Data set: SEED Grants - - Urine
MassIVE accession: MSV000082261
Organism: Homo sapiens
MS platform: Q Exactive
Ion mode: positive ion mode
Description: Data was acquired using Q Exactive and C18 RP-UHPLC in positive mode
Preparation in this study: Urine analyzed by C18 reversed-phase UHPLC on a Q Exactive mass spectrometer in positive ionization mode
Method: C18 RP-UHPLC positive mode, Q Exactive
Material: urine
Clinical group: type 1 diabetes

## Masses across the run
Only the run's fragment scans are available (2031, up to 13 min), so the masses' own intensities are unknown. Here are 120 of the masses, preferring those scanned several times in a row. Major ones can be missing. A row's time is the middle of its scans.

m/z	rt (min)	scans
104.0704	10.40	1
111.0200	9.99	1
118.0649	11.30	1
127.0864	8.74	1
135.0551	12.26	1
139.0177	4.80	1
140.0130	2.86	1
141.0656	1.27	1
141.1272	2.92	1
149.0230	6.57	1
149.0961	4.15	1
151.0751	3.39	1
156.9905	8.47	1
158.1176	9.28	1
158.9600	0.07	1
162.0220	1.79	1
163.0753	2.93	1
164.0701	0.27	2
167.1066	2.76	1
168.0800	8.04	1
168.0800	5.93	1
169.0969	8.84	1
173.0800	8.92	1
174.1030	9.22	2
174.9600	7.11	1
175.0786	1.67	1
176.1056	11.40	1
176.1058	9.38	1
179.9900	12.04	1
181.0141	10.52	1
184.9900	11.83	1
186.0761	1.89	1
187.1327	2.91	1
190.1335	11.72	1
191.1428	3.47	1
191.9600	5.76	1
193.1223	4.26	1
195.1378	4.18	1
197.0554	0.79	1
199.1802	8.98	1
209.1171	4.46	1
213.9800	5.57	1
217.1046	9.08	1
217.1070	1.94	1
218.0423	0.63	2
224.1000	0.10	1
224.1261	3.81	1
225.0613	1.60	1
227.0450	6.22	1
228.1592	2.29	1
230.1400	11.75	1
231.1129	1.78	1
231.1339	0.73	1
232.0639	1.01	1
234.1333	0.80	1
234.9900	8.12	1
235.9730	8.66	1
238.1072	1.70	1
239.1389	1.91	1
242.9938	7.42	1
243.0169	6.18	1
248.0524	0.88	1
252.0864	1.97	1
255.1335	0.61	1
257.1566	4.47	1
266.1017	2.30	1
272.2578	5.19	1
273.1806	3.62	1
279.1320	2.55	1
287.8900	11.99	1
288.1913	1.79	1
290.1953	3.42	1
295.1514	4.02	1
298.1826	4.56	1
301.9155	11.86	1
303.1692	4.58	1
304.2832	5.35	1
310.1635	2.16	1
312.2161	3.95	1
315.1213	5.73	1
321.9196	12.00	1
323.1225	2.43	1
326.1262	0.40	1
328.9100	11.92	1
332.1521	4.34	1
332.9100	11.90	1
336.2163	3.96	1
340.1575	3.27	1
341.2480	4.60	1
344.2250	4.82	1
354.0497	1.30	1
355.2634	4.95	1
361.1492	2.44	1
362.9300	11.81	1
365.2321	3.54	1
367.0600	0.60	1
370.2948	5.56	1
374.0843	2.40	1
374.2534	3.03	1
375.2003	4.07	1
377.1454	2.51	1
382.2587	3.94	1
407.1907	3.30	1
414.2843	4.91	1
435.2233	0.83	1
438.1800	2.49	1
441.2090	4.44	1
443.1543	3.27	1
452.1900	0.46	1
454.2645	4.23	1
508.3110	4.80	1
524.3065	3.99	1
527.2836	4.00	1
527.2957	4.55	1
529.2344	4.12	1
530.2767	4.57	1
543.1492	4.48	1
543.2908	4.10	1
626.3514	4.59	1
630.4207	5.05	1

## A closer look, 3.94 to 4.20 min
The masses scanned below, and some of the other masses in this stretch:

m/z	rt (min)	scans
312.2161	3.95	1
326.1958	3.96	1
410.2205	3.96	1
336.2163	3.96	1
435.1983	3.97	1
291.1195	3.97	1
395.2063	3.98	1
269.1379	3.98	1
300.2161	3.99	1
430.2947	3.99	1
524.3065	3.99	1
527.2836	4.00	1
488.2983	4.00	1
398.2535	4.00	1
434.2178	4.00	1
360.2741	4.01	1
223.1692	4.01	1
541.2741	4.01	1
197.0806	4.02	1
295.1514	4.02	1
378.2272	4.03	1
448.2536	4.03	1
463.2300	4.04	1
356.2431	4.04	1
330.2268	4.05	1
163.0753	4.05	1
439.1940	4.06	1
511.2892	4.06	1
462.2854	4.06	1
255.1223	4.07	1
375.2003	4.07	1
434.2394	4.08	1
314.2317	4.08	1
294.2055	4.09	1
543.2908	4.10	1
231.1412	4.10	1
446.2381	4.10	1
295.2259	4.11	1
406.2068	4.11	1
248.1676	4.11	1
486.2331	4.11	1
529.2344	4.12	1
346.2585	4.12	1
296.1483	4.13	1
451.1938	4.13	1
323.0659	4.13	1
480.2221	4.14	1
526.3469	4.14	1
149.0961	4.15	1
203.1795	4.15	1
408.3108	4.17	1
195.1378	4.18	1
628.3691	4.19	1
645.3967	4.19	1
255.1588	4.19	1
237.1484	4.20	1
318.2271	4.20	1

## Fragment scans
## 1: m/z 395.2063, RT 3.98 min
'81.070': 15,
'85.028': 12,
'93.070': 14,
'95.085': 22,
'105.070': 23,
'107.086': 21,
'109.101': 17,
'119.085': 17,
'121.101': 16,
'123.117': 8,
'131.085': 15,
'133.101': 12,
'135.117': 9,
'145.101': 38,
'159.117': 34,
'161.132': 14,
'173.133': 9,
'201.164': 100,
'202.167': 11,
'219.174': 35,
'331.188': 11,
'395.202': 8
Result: Ion formula probably C21H31O7+. (p = 0.81).
Peak assignments:
  81.070 C6H9+
  85.028 C4H5O2+
  93.070 C7H9+
  95.085 C7H11+
  105.070 C8H9+
  107.086 C8H11+
  109.101 C8H13+
  119.085 C9H11+
  121.101 C9H13+
  123.117 C9H15+
  131.085 C10H11+
  133.101 C10H13+
  135.117 C10H15+
  145.101 C11H13+
  159.117 C12H15+
  161.132 C12H17+
  173.133 C13H17+
  201.164 C15H21+
  219.174 C15H23O+
  395.202 C21H31O7+ precursor

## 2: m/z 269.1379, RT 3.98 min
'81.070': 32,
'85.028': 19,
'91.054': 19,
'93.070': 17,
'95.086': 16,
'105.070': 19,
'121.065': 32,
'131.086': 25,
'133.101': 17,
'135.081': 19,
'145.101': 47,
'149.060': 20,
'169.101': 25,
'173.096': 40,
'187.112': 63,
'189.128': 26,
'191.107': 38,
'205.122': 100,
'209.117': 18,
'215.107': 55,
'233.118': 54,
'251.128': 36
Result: Ion C14H21O5+, likely [M+H]+ of C14H20O5; structure open. (p = 0.82).
Peak assignments:
  81.070 C6H9+
  85.028 C4H5O2+
  91.054 C7H7+
  93.070 C7H9+
  95.086 C7H11+
  105.070 C8H9+
  121.065 C8H9O+
  131.086 C10H11+
  133.101 C10H13+
  135.081 C9H11O+
  145.101 C11H13+
  149.060 C9H9O2+
  169.101 C13H13+
  173.096 C12H13O+
  187.112 C13H15O+
  189.128 C13H17O+
  191.107 C12H15O2+
  205.122 C13H17O2+
  209.117 C12H17O3+
  215.107 C14H15O2+
  233.118 C14H17O3+
  251.128 C14H19O4+

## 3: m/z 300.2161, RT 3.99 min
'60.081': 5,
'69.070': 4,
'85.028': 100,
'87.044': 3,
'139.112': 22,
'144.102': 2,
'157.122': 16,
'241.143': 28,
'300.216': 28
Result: [M+H]+ of CAR 9:1, C16H29NO4 (rule-based lipid annotation). The chain is known only by its carbons and double bonds.
Peak assignments:
  60.081 C3H10N+
  69.070 C5H9+
  85.028 C4H5O2+
  139.112 C9H15O+
  157.122 C9H17O2+
  241.143 C13H21O4+
  300.216 C16H30NO4+ precursor

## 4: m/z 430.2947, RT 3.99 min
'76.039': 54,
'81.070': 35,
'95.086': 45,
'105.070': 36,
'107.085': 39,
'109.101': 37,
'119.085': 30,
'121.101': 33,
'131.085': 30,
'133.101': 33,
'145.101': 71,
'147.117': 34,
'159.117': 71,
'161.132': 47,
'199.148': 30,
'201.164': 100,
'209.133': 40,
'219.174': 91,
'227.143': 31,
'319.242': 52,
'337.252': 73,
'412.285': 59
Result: Composition C26H40NO4+; not identified further. (p = 1.00). Class: Steroids and steroid derivatives.
Peak assignments:
  76.039 C2H6NO2+
  81.070 C6H9+
  95.086 C7H11+
  105.070 C8H9+
  107.085 C8H11+
  109.101 C8H13+
  119.085 C9H11+
  121.101 C9H13+
  131.085 C10H11+
  133.101 C10H13+
  145.101 C11H13+
  147.117 C11H15+
  159.117 C12H15+
  161.132 C12H17+
  199.148 C15H19+
  201.164 C15H21+
  209.133 C16H17+
  219.174 C15H23O+
  227.143 C16H19O+
  319.242 C24H31+
  337.252 C24H33O+
  412.285 C26H38NO3+

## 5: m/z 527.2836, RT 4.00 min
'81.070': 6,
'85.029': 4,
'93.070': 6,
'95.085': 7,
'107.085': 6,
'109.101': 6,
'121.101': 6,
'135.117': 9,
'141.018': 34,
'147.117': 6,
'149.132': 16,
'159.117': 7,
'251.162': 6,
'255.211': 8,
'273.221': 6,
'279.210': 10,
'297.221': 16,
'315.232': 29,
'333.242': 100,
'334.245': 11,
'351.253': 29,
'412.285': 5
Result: Ion C27H43O10+, likely [M+H]+ of C27H42O10; structure open. (p = 0.95).
Peak assignments:
  81.070 C6H9+
  85.029 C4H5O2+
  93.070 C7H9+
  95.085 C7H11+
  107.085 C8H11+
  109.101 C8H13+
  121.101 C9H13+
  135.117 C10H15+
  141.018 C6H5O4+
  147.117 C11H15+
  149.132 C11H17+
  159.117 C12H15+
  255.211 C19H27+
  273.221 C19H29O+
  279.210 C21H27+
  297.221 C21H29O+
  315.232 C21H31O2+
  333.242 C21H33O3+
  351.253 C21H35O4+
Structure candidates for C27H42O10 [M+H]+, most likely first:
  CC12CC(=O)C3C(CCC4CC(OC5OC(C(=O)O)C(O)C(O)C5O)CCC43C)C1CCC2C(O)CO, p=0.08
  CC12CCC(O)CC1CCC1C2CCC2(C)C1CCC2(O)C(=O)COC1OC(C(=O)O)C(O)C(O)C1O, p=0.04
  something else, p=0.88

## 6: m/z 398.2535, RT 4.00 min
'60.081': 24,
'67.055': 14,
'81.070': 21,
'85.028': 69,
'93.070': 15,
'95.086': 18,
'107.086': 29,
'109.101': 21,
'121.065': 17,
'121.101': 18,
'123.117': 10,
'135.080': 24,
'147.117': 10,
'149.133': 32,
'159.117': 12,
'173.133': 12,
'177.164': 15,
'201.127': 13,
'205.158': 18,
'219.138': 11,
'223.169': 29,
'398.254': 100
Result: Fragments are those of a acylcarnitine. Mass fits CAR 14:3;O2, C21H35NO6, as [M+H]+. The places of the oxygens and of any double bond are not determined.
Peak assignments:
  60.081 C3H10N+
  67.055 C5H7+
  81.070 C6H9+
  85.028 C4H5O2+
  93.070 C7H9+
  95.086 C7H11+
  107.086 C8H11+
  109.101 C8H13+
  121.065 C8H9O+
  121.101 C9H13+
  123.117 C9H15+
  135.080 C9H11O+
  147.117 C11H15+
  149.133 C11H17+
  159.117 C12H15+
  173.133 C13H17+
  177.164 C13H21+
  201.127 C14H17O+
  205.158 C14H21O+
  219.138 C14H19O2+
  223.169 C14H23O2+
  398.254 C21H36NO6+ precursor

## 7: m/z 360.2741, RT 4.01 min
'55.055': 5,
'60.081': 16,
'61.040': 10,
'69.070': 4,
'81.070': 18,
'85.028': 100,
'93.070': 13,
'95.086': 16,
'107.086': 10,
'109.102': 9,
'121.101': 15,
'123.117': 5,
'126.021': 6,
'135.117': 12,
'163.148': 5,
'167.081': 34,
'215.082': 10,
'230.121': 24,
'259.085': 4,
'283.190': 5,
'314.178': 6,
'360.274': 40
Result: Lipid: CAR 12:0;O (C19H37NO5, [M+H]+). Only the carbons, unsaturation and extra oxygens of the chain are known.
Peak assignments:
  55.055 C4H7+
  60.081 C3H10N+
  69.070 C5H9+
  81.070 C6H9+
  85.028 C4H5O2+
  93.070 C7H9+
  95.086 C7H11+
  107.086 C8H11+
  109.102 C8H13+
  121.101 C9H13+
  123.117 C9H15+
  135.117 C10H15+
  163.148 C12H19+
  283.190 C16H27O4+
  360.274 C19H38NO5+ precursor

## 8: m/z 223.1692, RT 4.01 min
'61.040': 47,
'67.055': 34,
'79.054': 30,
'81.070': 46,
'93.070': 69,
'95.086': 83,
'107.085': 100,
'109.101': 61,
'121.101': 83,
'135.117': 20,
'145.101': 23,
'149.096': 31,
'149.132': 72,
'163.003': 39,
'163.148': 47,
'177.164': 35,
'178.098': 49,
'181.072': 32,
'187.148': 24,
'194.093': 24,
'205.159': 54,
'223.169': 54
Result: Composition C14H23O2+; not identified further. (p = 1.00).
Peak assignments:
  67.055 C5H7+
  79.054 C6H7+
  81.070 C6H9+
  93.070 C7H9+
  95.086 C7H11+
  107.085 C8H11+
  109.101 C8H13+
  121.101 C9H13+
  135.117 C10H15+
  145.101 C11H13+
  149.096 C10H13O+
  149.132 C11H17+
  163.148 C12H19+
  177.164 C13H21+
  187.148 C14H19+
  205.159 C14H21O+
  223.169 C14H23O2+ precursor

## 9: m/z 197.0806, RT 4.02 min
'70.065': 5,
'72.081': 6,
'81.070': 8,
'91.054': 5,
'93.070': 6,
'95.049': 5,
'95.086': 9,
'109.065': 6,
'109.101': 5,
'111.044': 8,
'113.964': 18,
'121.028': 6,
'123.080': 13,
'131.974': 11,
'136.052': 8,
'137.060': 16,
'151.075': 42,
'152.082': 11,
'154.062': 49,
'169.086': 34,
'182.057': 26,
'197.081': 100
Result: Level 4: C10H12O4 | [M+H]+.
Peak assignments:
  81.070 C6H9+
  91.054 C7H7+
  93.070 C7H9+
  95.049 C6H7O+
  95.086 C7H11+
  109.065 C7H9O+
  109.101 C8H13+
  111.044 C6H7O2+
  121.028 C7H5O2+
  123.080 C8H11O+
  136.052 C8H8O2+•
  137.060 C8H9O2+
  151.075 C9H11O2+
  154.062 C8H10O3+•
  169.086 C9H13O3+
  182.057 C9H10O4+•
  197.081 C10H13O4+ precursor

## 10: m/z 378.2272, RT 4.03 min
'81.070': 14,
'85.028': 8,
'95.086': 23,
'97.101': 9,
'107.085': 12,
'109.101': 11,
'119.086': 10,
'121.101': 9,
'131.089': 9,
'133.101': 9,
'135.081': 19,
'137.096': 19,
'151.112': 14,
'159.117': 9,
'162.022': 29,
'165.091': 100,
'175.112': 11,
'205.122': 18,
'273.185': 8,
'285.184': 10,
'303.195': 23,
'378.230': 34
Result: Composition C21H32NO5+; not identified further. (p = 0.97). Class: Carboxylic acids and derivatives.
Peak assignments:
  81.070 C6H9+
  85.028 C4H5O2+
  95.086 C7H11+
  97.101 C7H13+
  107.085 C8H11+
  109.101 C8H13+
  119.086 C9H11+
  121.101 C9H13+
  133.101 C10H13+
  135.081 C9H11O+
  137.096 C9H13O+
  151.112 C10H15O+
  159.117 C12H15+
  165.091 C10H13O2+
  175.112 C12H15O+
  205.122 C13H17O2+
  273.185 C18H25O2+
  285.184 C19H25O2+
  303.195 C19H27O3+
  378.230 C21H32NO5+ precursor

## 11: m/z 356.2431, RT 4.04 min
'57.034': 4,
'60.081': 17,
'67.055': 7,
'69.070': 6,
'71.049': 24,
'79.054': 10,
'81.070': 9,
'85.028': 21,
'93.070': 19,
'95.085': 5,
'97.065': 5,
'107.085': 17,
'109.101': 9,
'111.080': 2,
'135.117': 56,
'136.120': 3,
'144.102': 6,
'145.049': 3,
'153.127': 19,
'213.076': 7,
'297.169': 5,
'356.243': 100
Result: Composition C19H34NO5+; not identified further. (p = 1.00).
Peak assignments:
  57.034 C3H5O+
  60.081 C3H10N+
  67.055 C5H7+
  69.070 C5H9+
  71.049 C4H7O+
  79.054 C6H7+
  81.070 C6H9+
  85.028 C4H5O2+
  93.070 C7H9+
  95.085 C7H11+
  97.065 C6H9O+
  107.085 C8H11+
  109.101 C8H13+
  135.117 C10H15+
  144.102 C7H14NO2+
  145.049 C6H9O4+
  153.127 C10H17O+
  213.076 C10H13O5+
  297.169 C16H25O5+
  356.243 C19H34NO5+ precursor

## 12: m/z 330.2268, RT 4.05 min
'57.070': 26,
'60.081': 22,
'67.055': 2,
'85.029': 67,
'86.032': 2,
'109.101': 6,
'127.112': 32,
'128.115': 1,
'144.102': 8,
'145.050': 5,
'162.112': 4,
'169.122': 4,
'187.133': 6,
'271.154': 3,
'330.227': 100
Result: CAR 10:1;O, C17H31NO5, [M+H]+; acylcarnitine by its class-specific fragments.
Peak assignments:
  57.070 C4H9+
  60.081 C3H10N+
  85.029 C4H5O2+
  109.101 C8H13+
  127.112 C8H15O+
  144.102 C7H14NO2+
  145.050 C6H9O4+
  162.112 C7H16NO3+
  169.122 C10H17O2+
  187.133 C10H19O3+
  271.154 C14H23O5+
  330.227 C17H32NO5+ precursor

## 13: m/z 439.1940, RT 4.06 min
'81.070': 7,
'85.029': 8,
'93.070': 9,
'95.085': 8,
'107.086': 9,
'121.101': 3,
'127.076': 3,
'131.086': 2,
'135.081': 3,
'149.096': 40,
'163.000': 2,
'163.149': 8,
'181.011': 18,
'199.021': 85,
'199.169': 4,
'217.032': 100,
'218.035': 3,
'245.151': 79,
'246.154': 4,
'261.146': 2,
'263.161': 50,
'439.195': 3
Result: Ion C20H32NaO9+, likely [M+Na]+ of C20H32O9; structure open. (p = 0.95).
Peak assignments:
  81.070 C6H9+
  85.029 C4H5O2+
  93.070 C7H9+
  95.085 C7H11+
  107.086 C8H11+
  149.096 C10H13O+
  163.149 C12H19+
  181.011 C6H6NaO5+
  199.021 C6H8NaO6+
  217.032 C6H10NaO7+
  245.151 C14H22NaO2+
  263.161 C14H24NaO3+
  439.195 C20H32NaO9+ precursor

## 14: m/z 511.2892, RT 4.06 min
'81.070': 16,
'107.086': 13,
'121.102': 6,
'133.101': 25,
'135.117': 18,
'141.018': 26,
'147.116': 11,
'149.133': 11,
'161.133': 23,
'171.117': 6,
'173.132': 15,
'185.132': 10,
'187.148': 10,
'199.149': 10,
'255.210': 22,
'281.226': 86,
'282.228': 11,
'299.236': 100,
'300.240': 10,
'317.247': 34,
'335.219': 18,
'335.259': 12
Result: Ion C27H43O9+, likely [M+H]+ of C27H42O9; structure open. (p = 0.93). Class: Steroids and steroid derivatives.
Peak assignments:
  81.070 C6H9+
  107.086 C8H11+
  121.102 C9H13+
  133.101 C10H13+
  135.117 C10H15+
  141.018 C6H5O4+
  147.116 C11H15+
  149.133 C11H17+
  161.133 C12H17+
  171.117 C13H15+
  173.132 C13H17+
  185.132 C14H17+
  187.148 C14H19+
  199.149 C15H19+
  255.210 C19H27+
  281.226 C21H29+
  299.236 C21H31O+
  317.247 C21H33O2+
  335.259 C21H35O3+

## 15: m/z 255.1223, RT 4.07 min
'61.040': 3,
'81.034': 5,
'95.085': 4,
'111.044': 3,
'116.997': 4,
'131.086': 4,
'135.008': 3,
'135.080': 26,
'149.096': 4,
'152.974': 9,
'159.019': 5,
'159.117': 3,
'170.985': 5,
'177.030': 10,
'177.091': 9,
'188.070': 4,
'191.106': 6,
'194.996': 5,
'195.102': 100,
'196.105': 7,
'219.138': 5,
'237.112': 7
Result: Ion C13H19O5+, likely [M+H]+ of C13H18O5; structure open. (p = 0.95).
Peak assignments:
  81.034 C5H5O+
  131.086 C10H11+
  135.080 C9H11O+
  149.096 C10H13O+
  177.091 C11H13O2+
  191.106 C12H15O2+
  195.102 C11H15O3+
  237.112 C13H17O4+
Structure candidates for C13H18O5 [M+H]+, most likely first:
  3,4-dimethyl-5-carboxyethyl-2-furanbutanoic acid, Cc1c(CCCC(=O)O)oc(CCC(=O)O)c1C, p=0.35
  4-methyl-5-carboxyethyl-2-furanpentanoic acid, Cc1cc(CCCCC(=O)O)oc1CCC(=O)O, p=0.10
  something else, p=0.55

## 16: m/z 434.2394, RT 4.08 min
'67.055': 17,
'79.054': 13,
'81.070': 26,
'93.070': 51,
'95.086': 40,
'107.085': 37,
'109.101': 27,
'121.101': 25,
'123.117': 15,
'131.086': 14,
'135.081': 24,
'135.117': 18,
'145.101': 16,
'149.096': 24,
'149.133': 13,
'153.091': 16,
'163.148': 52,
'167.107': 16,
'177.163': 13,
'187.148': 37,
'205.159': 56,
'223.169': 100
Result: Elutes with scan 13, and the two masses fit one molecule, C20H32O9, as [M+Na]+ there and [M+NH4]+ here. The ion is then C20H36NO9+.
Peak assignments:
  67.055 C5H7+
  79.054 C6H7+
  81.070 C6H9+
  93.070 C7H9+
  95.086 C7H11+
  107.085 C8H11+
  109.101 C8H13+
  121.101 C9H13+
  123.117 C9H15+
  131.086 C10H11+
  135.081 C9H11O+
  135.117 C10H15+
  145.101 C11H13+
  149.096 C10H13O+
  149.133 C11H17+
  153.091 C9H13O2+
  163.148 C12H19+
  167.107 C10H15O2+
  177.163 C13H21+
  187.148 C14H19+
  205.159 C14H21O+
  223.169 C14H23O2+

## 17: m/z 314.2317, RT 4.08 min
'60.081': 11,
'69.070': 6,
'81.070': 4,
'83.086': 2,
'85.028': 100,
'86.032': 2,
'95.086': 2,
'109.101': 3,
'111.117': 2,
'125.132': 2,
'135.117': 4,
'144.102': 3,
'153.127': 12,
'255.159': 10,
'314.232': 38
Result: acylcarnitine; CAR 10:1; C17H31NO4; [M+H]+.
Peak assignments:
  60.081 C3H10N+
  69.070 C5H9+
  81.070 C6H9+
  85.028 C4H5O2+
  135.117 C10H15+
  153.127 C10H17O+
  255.159 C14H23O4+
  314.232 C17H32NO4+ precursor

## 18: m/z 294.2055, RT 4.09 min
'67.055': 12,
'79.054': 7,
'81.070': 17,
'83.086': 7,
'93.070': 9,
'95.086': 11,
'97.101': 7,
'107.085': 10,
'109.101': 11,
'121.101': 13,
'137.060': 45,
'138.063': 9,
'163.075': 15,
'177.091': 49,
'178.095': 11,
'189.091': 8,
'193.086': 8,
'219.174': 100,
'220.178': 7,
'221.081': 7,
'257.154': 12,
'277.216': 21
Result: Ion formula probably C17H28NO3+. (p = 0.90).
Peak assignments:
  67.055 C5H7+
  79.054 C6H7+
  81.070 C6H9+
  83.086 C6H11+
  93.070 C7H9+
  95.086 C7H11+
  97.101 C7H13+
  107.085 C8H11+
  109.101 C8H13+
  121.101 C9H13+
  137.060 C8H9O2+
  163.075 C10H11O2+
  177.091 C11H13O2+
  193.086 C11H13O3+
  219.174 C15H23O+

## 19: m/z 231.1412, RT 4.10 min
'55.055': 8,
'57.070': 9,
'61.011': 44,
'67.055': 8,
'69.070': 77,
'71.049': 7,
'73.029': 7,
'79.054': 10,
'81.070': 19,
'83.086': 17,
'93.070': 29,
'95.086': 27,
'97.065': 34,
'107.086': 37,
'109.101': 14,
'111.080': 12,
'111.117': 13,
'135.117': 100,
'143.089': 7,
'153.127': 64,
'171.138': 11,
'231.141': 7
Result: Composition C12H23O2S+; not identified further. (p = 0.99).
Peak assignments:
  55.055 C4H7+
  57.070 C4H9+
  61.011 C2H5S+
  67.055 C5H7+
  69.070 C5H9+
  71.049 C4H7O+
  73.029 C3H5O2+
  79.054 C6H7+
  81.070 C6H9+
  83.086 C6H11+
  93.070 C7H9+
  95.086 C7H11+
  97.065 C6H9O+
  107.086 C8H11+
  109.101 C8H13+
  111.080 C7H11O+
  111.117 C8H15+
  135.117 C10H15+
  143.089 C8H15S+
  153.127 C10H17O+
  171.138 C10H19O2+
  231.141 C12H23O2S+ precursor

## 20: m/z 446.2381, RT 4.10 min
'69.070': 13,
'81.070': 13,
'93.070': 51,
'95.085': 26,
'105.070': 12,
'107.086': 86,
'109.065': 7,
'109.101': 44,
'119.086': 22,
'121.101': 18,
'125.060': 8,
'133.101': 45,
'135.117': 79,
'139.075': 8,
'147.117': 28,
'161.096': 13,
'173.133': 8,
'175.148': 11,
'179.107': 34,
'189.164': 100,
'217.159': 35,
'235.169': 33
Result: Ion C21H36NO9+, likely [M+NH4]+ of C21H32O9; structure open. (p = 0.97). Class: Prenol lipids.
Peak assignments:
  69.070 C5H9+
  81.070 C6H9+
  93.070 C7H9+
  95.085 C7H11+
  105.070 C8H9+
  107.086 C8H11+
  109.065 C7H9O+
  109.101 C8H13+
  119.086 C9H11+
  121.101 C9H13+
  125.060 C7H9O2+
  133.101 C10H13+
  135.117 C10H15+
  139.075 C8H11O2+
  147.117 C11H15+
  161.096 C11H13O+
  173.133 C13H17+
  175.148 C13H19+
  179.107 C11H15O2+
  189.164 C14H21+
  217.159 C15H21O+
  235.169 C15H23O2+

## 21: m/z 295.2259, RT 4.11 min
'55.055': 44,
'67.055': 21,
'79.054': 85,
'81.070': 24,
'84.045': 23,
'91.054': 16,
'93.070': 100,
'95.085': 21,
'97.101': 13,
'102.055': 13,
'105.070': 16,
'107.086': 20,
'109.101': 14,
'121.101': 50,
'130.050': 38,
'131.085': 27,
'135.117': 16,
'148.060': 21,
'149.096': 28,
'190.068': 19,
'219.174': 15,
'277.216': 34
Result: Composition C18H31O3+; not identified further. (p = 0.99).
Peak assignments:
  55.055 C4H7+
  67.055 C5H7+
  79.054 C6H7+
  81.070 C6H9+
  91.054 C7H7+
  93.070 C7H9+
  95.085 C7H11+
  97.101 C7H13+
  105.070 C8H9+
  107.086 C8H11+
  109.101 C8H13+
  121.101 C9H13+
  131.085 C10H11+
  135.117 C10H15+
  149.096 C10H13O+
  219.174 C15H23O+
  277.216 C18H29O2+

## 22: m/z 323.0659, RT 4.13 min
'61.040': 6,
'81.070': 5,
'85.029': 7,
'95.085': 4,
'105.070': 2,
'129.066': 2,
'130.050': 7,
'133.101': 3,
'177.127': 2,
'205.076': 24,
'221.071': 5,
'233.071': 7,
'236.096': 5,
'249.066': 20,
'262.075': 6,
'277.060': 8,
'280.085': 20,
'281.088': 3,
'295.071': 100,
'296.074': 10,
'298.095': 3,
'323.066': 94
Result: Ion C17H11N2O5+, likely [M+H]+ of C17H10N2O5; structure open. (p = 0.98).
Peak assignments:
  205.076 C14H9N2+
  221.071 C14H9N2O+
  233.071 C15H9N2O+
  249.066 C15H9N2O2+
  277.060 C16H9N2O3+
  295.071 C16H11N2O4+
  323.066 C17H11N2O5+ precursor
Structure candidates for C17H10N2O5 [M+H]+, most likely first:
  O=C(O)c1cc2c([nH]c3ccccc32)c(-c2ccc(C(=O)O)o2)n1 (in silico), p=0.09
  O=C(O)c1cc2[nH]c3ccccc3c2c(-c2ccc(C(=O)O)o2)n1, p=0.03
  something else, p=0.88

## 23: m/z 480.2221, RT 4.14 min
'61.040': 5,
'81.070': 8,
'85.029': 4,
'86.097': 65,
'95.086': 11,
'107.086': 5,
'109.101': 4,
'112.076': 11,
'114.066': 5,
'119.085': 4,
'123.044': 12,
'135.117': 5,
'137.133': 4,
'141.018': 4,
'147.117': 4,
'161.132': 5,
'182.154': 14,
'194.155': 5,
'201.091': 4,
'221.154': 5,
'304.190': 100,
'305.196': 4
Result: Ion C24H34NO9+, likely [M+H]+ of C24H33NO9; structure open. (p = 0.92).
Peak assignments:
  81.070 C6H9+
  86.097 C5H12N+
  95.086 C7H11+
  107.086 C8H11+
  112.076 C6H10NO+
  123.044 C7H7O2+
  135.117 C10H15+
  161.132 C12H17+
  182.154 C11H20NO+
  194.155 C12H20NO+
  201.091 C13H13O2+
  221.154 C14H21O2+
  304.190 C18H26NO3+

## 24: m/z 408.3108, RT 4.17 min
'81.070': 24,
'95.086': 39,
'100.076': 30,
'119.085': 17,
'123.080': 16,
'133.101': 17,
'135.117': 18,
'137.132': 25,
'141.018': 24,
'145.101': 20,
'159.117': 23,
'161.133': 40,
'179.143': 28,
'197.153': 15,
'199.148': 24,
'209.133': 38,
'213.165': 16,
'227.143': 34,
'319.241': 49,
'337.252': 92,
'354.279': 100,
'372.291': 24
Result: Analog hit: glycocholic acid | CC(CCC(=O)NCC(=O)O)C1CCC2C3C(O)CC4CC(O)CCC4(C)C3CC(O)C12C | [M+H]+ | delta -58.0055 | -C2H2O2. So [M+H]+ of C24H41NO4. Treat the relationship as a lead only.
Peak assignments:
  81.070 C6H9+
  95.086 C7H11+
  100.076 C5H10NO+
  119.085 C9H11+
  123.080 C8H11O+
  133.101 C10H13+
  135.117 C10H15+
  145.101 C11H13+
  159.117 C12H15+
  161.133 C12H17+
  199.148 C15H19+
  209.133 C16H17+
  213.165 C16H21+
  319.241 C24H31+
  337.252 C24H33O+
  354.279 C24H36NO+
  372.291 C24H38NO2+

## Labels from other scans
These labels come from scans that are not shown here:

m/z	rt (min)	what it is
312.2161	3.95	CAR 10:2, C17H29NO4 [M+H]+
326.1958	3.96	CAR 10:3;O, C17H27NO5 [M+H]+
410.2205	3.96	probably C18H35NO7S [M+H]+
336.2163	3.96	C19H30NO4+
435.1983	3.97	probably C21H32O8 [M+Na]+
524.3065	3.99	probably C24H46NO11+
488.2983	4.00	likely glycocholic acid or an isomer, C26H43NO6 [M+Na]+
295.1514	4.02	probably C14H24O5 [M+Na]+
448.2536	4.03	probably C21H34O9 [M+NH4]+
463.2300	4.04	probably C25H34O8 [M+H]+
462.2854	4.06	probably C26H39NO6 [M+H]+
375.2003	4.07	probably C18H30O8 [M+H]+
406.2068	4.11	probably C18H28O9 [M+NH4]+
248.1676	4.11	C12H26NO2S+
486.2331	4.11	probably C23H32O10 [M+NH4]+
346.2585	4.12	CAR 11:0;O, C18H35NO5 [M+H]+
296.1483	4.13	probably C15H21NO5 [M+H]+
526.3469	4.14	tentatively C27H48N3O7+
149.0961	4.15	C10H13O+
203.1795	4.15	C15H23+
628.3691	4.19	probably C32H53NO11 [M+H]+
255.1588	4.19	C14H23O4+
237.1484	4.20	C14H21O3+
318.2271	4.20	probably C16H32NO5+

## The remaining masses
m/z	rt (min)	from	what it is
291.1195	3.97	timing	probably [M+Na]+ of the molecule that gives 269.1379 (C14H20O5)
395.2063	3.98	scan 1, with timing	probably [M+H-2H2O]+ of the molecule that gives 448.2536 (C21H34O9)
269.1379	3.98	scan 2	probably C14H20O5 [M+H]+
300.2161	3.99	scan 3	CAR 9:1, C16H29NO4 [M+H]+
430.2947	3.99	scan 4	C26H40NO4+
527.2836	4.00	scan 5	probably C27H42O10 [M+H]+
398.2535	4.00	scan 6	CAR 14:3;O2, C21H35NO6 [M+H]+
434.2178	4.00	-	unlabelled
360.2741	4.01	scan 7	CAR 12:0;O, C19H37NO5 [M+H]+
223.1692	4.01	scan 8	C14H23O2+
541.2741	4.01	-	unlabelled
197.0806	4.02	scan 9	probably C10H12O4 [M+H]+
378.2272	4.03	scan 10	C21H32NO5+
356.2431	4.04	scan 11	C19H34NO5+
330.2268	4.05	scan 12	CAR 10:1;O, C17H31NO5 [M+H]+
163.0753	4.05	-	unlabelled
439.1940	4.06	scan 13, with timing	probably [M+Na]+ of the molecule that gives 434.2394 (C20H32O9)
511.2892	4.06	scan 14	probably C27H42O9 [M+H]+
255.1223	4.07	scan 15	probably C13H18O5 [M+H]+
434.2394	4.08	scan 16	probably C20H32O9 [M+NH4]+
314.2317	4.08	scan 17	CAR 10:1, C17H31NO4 [M+H]+
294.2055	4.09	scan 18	tentatively C17H28NO3+
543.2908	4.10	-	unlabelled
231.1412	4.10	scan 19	C12H23O2S+
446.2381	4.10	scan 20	probably C21H32O9 [M+NH4]+
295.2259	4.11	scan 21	C18H31O3+
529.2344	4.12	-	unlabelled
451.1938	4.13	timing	probably [M+Na]+ of the molecule that gives 446.2381 (C21H32O9)
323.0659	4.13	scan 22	probably C17H10N2O5 [M+H]+
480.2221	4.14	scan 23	probably C24H33NO9 [M+H]+
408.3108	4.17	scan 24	probably C24H41NO4 [M+H]+
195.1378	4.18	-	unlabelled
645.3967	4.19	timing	probably [M+NH4]+ of the molecule that gives 628.3691 (C32H53NO11)

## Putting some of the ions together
- At 3.98 min, 2 masses probably come from one molecule, C14H20O5: 269.1379 [M+H]+ and 291.1195 [M+Na]+.
- At 4.03 min, 2 masses probably come from one molecule, C21H34O9: 448.2536 [M+NH4]+ and 395.2063 [M+H-2H2O]+.
- At 4.08 min, 2 masses probably come from one molecule, C20H32O9: 434.2394 [M+NH4]+ and 439.1940 [M+Na]+.
- At 4.10 min, 2 masses probably come from one molecule, C21H32O9: 446.2381 [M+NH4]+ and 451.1938 [M+Na]+.
- At 4.19 min, 2 masses probably come from one molecule, C32H53NO11: 628.3691 [M+H]+ and 645.3967 [M+NH4]+.